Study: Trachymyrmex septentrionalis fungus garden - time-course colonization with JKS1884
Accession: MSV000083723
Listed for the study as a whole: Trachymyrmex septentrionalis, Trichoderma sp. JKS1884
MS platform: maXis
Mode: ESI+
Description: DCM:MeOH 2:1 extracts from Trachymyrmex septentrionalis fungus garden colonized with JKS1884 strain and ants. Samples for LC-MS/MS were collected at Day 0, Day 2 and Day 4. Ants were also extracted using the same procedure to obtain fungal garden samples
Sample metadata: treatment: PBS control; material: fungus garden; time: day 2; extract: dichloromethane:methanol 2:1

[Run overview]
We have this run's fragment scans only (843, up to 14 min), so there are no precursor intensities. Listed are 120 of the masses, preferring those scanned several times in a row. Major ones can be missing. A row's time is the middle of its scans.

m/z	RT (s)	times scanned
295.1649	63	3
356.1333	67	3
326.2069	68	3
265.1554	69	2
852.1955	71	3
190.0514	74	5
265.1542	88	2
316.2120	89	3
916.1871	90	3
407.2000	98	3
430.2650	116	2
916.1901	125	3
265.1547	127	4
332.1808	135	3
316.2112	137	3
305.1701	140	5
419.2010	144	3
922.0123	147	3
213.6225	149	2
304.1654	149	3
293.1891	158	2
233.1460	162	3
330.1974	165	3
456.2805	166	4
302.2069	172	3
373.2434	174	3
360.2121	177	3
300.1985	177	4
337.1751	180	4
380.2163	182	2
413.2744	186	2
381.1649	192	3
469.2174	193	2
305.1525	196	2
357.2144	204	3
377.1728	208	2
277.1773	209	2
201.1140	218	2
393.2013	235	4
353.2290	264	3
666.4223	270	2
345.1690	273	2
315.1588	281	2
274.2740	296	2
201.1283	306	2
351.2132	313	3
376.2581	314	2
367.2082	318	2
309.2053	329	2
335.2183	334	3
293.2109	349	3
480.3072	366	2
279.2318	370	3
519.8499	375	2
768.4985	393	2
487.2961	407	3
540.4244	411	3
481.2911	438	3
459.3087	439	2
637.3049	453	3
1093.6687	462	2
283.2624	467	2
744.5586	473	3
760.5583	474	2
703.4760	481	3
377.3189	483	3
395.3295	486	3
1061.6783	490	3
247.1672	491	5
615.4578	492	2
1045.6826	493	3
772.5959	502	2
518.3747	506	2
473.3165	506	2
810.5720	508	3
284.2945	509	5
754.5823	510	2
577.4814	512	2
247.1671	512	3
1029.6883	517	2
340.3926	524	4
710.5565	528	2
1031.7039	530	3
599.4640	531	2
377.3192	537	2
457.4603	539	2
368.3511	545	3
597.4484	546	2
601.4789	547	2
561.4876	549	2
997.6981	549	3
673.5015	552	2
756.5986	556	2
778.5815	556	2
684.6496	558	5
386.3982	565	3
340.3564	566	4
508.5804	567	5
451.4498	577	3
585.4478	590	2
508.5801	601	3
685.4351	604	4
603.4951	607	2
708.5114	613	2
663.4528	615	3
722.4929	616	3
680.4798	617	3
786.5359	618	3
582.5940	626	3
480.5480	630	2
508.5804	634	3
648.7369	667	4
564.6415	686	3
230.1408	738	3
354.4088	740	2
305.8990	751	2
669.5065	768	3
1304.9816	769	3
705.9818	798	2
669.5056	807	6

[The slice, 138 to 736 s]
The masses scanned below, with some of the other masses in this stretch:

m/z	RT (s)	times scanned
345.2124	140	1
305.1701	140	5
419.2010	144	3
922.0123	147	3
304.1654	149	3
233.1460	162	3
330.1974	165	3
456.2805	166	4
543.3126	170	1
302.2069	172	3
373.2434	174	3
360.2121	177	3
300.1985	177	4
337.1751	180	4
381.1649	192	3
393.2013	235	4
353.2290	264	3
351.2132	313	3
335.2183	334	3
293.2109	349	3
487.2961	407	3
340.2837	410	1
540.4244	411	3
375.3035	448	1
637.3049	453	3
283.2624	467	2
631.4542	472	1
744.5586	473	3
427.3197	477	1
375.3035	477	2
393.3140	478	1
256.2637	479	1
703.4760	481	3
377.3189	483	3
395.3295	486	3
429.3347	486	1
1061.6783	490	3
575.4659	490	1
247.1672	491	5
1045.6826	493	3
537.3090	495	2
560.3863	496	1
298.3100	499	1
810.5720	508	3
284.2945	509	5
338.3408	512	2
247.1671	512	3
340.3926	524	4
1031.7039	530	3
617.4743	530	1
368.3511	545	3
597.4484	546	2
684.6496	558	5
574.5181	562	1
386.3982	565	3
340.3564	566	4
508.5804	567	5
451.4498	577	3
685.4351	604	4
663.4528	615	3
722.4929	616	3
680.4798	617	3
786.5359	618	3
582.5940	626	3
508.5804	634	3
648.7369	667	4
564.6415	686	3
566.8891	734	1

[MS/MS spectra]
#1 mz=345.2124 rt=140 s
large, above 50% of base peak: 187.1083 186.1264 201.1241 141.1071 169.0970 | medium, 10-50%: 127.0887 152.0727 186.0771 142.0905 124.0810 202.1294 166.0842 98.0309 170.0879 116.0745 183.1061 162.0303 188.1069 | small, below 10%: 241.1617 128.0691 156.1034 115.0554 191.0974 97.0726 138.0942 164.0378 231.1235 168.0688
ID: Small ions: 156.1034 C8H14NO2+, 115.0554 C9H7+.

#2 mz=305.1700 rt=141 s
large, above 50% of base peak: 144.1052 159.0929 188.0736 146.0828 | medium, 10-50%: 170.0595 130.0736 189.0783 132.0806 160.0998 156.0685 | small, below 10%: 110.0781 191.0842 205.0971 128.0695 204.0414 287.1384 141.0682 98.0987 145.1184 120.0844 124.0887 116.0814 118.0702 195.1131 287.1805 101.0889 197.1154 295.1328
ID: Small ions: 116.0814 C4H10N3O+.

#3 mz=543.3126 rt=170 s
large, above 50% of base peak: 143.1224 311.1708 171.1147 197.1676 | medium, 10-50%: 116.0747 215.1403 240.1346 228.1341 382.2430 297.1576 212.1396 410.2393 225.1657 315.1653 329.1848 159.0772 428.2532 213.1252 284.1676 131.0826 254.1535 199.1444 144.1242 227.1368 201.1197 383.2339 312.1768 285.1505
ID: Likely formula C24H42N6O8 ([M+H]+, ion C24H43N6O8+).
Peaks: 428.2532 C19H34N5O6+ (C5H9NO2 lost) | 329.1848 C14H25N4O5+ | 285.1505 C18H21O3+ | 284.1676 C18H22NO2+ | 240.1346 C11H18N3O3+ | 227.1368 C6H19N4O5+ | 225.1657 C17H21+ | 215.1403 C10H19N2O3+ | 213.1252 C10H17N2O3+ | 212.1396 C10H18N3O2+ | 199.1444 C10H19N2O2+ | 171.1147 C8H15N2O2+ | 159.0772 C6H11N2O3+ | 131.0826 C5H11N2O2+

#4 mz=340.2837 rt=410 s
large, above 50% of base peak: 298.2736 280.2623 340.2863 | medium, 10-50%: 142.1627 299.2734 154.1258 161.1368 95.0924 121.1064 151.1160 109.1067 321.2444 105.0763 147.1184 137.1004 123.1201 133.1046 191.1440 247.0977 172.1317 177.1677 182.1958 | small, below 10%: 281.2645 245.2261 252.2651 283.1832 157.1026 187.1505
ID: Ion formula C20H38NO3+; adduct and structure open. Some main peaks are unassigned, so the spectrum may be mixed.

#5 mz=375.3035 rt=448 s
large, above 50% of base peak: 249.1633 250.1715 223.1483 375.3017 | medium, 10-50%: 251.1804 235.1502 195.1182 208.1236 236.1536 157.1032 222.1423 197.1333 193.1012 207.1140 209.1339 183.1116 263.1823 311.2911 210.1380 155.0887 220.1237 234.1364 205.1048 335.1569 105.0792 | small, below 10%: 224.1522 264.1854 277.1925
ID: Mass differences fit CH2O2 + H2O to 311.2911. Formula candidates: C20H43N2O2S+, score 0.31.

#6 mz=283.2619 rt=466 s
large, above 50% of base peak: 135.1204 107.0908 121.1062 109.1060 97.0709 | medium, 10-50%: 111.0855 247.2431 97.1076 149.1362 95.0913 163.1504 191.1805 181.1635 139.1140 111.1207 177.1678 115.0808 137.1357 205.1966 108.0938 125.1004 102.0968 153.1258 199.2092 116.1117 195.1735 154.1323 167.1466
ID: Ion formula C18H35O2+; adduct and structure open. This scan alone may not settle the call. Some main peaks are unassigned, so the spectrum may be mixed.

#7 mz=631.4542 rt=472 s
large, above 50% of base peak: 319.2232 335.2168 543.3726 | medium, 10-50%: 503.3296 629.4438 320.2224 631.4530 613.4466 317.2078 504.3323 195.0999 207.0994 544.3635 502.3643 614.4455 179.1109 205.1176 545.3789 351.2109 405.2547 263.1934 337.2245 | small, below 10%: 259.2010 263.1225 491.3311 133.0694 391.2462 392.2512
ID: Mass differences fit H2O to 613.4466.

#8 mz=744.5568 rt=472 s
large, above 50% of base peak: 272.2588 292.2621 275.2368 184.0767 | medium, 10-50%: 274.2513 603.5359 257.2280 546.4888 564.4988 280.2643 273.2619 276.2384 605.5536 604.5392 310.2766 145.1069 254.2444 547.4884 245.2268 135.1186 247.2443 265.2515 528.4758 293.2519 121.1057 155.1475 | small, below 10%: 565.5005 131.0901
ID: Mass differences fit C6H12O6 to 564.4988. Small ions: 135.1186 C10H15+.

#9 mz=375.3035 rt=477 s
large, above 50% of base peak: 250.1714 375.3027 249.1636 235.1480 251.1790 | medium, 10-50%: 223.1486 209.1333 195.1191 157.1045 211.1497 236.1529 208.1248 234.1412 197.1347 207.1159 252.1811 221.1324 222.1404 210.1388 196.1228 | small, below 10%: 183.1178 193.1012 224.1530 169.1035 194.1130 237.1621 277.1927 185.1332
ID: Formula candidates: C28H39+, score 0.76. If C28H39+: assigned ions: 249.1636 C19H21+, 235.1480 C18H19+, 223.1486 C17H19+, 221.1324 C17H17+, 211.1497 C16H19+, 209.1333 C16H17+, 197.1347 C15H17+, 195.1191 C15H15+, 193.1012 C15H13+, 185.1332 C14H17+, 183.1178 C14H15+.

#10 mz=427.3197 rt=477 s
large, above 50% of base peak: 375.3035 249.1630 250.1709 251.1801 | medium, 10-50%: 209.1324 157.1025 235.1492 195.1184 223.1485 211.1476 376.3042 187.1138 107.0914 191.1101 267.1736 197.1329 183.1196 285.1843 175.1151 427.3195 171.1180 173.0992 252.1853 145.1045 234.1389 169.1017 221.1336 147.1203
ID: Ion formula probably C28H43O3+. This scan alone may not settle the call.

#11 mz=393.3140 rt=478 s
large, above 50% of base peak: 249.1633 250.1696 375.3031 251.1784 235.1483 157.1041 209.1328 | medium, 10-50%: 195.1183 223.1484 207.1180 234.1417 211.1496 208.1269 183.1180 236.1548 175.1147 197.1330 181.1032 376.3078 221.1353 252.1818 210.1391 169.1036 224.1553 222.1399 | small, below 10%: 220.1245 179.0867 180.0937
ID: Ion formula probably C28H41O+.

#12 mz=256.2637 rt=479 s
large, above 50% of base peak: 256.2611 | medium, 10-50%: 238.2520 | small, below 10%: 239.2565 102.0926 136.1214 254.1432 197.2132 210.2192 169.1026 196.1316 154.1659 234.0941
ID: Small ions: 102.0926 C5H12NO+.

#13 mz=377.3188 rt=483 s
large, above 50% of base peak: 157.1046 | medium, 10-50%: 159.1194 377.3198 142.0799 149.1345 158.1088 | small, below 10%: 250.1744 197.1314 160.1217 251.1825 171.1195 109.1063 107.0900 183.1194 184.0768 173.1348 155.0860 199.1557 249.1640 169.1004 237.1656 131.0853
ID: Ion formula probably C28H41+. This scan alone may not settle the call. Some main peaks are unassigned, so the spectrum may be mixed.

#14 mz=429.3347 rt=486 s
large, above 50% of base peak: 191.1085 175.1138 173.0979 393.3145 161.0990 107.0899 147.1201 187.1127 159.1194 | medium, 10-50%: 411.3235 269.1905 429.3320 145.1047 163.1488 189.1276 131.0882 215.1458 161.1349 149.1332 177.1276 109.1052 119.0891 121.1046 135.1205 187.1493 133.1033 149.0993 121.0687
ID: Small ions: 163.1488 C12H19+, 149.1332 C11H17+.

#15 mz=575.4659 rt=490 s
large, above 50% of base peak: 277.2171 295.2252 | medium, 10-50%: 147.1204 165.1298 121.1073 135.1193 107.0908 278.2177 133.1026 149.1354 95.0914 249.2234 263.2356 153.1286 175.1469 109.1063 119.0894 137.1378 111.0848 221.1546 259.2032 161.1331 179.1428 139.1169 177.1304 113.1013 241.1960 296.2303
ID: Small ions: 161.1331 C12H17+, 153.1286 C10H17O+, 133.1026 C10H13+.

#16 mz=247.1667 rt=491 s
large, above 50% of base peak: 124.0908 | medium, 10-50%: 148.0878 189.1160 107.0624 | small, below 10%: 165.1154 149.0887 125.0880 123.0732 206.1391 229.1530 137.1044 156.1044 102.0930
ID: Ion formula probably C12H19N6+. This spectrum alone may not be enough to confirm it. Some main peaks are unassigned, so the spectrum may be mixed.

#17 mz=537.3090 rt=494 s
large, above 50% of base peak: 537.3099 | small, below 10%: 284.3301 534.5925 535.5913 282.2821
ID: Ion formula probably C31H47NaO4P+. Another ion of the same compound would help confirm this.

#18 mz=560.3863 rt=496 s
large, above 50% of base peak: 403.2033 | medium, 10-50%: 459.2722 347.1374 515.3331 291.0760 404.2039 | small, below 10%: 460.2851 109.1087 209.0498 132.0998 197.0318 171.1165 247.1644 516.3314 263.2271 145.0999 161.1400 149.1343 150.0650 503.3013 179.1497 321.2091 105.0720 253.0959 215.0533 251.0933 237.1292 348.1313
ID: Mass differences fit C2H7N to 515.3331. Small ions: 161.1400 C6H17N4O+, 149.1343 C11H17+.

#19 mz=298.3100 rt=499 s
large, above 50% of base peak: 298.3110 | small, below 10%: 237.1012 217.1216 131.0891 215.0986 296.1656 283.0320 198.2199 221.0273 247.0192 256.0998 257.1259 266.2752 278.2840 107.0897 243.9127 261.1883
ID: Ion formula C19H40NO+; adduct and structure open.

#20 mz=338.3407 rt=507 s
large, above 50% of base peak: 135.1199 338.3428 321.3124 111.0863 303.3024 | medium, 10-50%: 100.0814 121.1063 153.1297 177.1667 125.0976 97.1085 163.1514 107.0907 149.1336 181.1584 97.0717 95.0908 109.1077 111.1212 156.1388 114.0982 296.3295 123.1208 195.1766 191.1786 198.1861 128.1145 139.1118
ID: Ion formula C22H44NO+; adduct and structure open. Some main peaks are unassigned, so the spectrum may be mixed.

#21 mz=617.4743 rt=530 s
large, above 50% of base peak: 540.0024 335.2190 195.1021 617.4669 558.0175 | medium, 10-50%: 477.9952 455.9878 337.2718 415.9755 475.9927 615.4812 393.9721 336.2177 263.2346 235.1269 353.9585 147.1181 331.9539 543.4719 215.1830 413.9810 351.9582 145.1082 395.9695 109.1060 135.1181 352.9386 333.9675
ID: Small ions: 147.1181 C11H15+, 145.1082 C5H13N4O+, 135.1181 C10H15+.

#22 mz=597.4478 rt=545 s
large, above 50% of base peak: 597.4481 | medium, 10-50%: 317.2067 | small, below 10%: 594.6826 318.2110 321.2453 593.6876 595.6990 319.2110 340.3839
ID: Ion formula probably C36H62NaO5+.

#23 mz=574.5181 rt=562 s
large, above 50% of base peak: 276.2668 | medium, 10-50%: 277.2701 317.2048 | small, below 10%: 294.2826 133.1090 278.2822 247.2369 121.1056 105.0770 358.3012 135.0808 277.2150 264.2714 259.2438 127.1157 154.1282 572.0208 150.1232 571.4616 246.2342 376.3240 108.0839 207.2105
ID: Ion formula probably C37H68NO3+.

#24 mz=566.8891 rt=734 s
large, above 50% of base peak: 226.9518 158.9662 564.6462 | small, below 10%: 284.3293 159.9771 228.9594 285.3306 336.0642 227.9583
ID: Likely salt cluster ion.

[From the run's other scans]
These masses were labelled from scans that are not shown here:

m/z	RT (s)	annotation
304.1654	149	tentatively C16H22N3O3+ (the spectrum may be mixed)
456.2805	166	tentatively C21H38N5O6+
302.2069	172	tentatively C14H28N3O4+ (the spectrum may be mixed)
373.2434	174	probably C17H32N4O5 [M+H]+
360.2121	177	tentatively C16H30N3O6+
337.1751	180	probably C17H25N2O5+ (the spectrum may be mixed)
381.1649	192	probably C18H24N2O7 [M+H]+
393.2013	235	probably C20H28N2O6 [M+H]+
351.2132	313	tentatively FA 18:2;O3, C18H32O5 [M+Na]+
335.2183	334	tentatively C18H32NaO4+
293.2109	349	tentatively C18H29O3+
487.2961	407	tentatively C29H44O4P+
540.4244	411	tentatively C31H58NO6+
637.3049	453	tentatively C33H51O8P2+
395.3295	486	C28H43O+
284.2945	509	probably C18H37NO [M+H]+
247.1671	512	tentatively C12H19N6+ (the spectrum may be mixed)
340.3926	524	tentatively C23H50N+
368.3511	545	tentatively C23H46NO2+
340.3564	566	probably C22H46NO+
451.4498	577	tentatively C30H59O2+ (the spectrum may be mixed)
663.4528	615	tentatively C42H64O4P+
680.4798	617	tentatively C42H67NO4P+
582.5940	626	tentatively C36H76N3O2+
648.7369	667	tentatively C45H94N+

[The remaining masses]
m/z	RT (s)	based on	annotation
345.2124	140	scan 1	unknown
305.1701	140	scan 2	unknown
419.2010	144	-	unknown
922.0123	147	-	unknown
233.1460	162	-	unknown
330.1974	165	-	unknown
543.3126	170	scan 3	probably C24H42N6O8 [M+H]+
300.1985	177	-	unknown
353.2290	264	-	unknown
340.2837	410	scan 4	probably C20H38NO3+ (the spectrum may be mixed)
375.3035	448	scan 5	unknown
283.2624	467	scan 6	probably C18H35O2+ (the spectrum may be mixed)
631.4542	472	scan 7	unknown
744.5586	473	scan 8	unknown
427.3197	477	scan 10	tentatively C28H43O3+
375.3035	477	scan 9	unknown
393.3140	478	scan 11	tentatively C28H41O+
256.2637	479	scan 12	unknown
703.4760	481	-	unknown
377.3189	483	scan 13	tentatively C28H41+ (the spectrum may be mixed)
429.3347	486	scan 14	unknown
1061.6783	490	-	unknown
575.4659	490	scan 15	unknown
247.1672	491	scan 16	tentatively C12H19N6+ (the spectrum may be mixed)
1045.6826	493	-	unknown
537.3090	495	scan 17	tentatively C31H47NaO4P+
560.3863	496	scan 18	unknown
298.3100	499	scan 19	probably C19H40NO+
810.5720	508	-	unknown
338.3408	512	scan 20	probably C22H44NO+ (the spectrum may be mixed)
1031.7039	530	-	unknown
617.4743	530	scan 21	unknown
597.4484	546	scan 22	tentatively C36H62NaO5+
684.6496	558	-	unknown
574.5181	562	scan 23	tentatively C37H68NO3+
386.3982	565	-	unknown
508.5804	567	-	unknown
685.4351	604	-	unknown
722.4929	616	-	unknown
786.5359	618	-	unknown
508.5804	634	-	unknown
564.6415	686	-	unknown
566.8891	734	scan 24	probably a salt cluster ion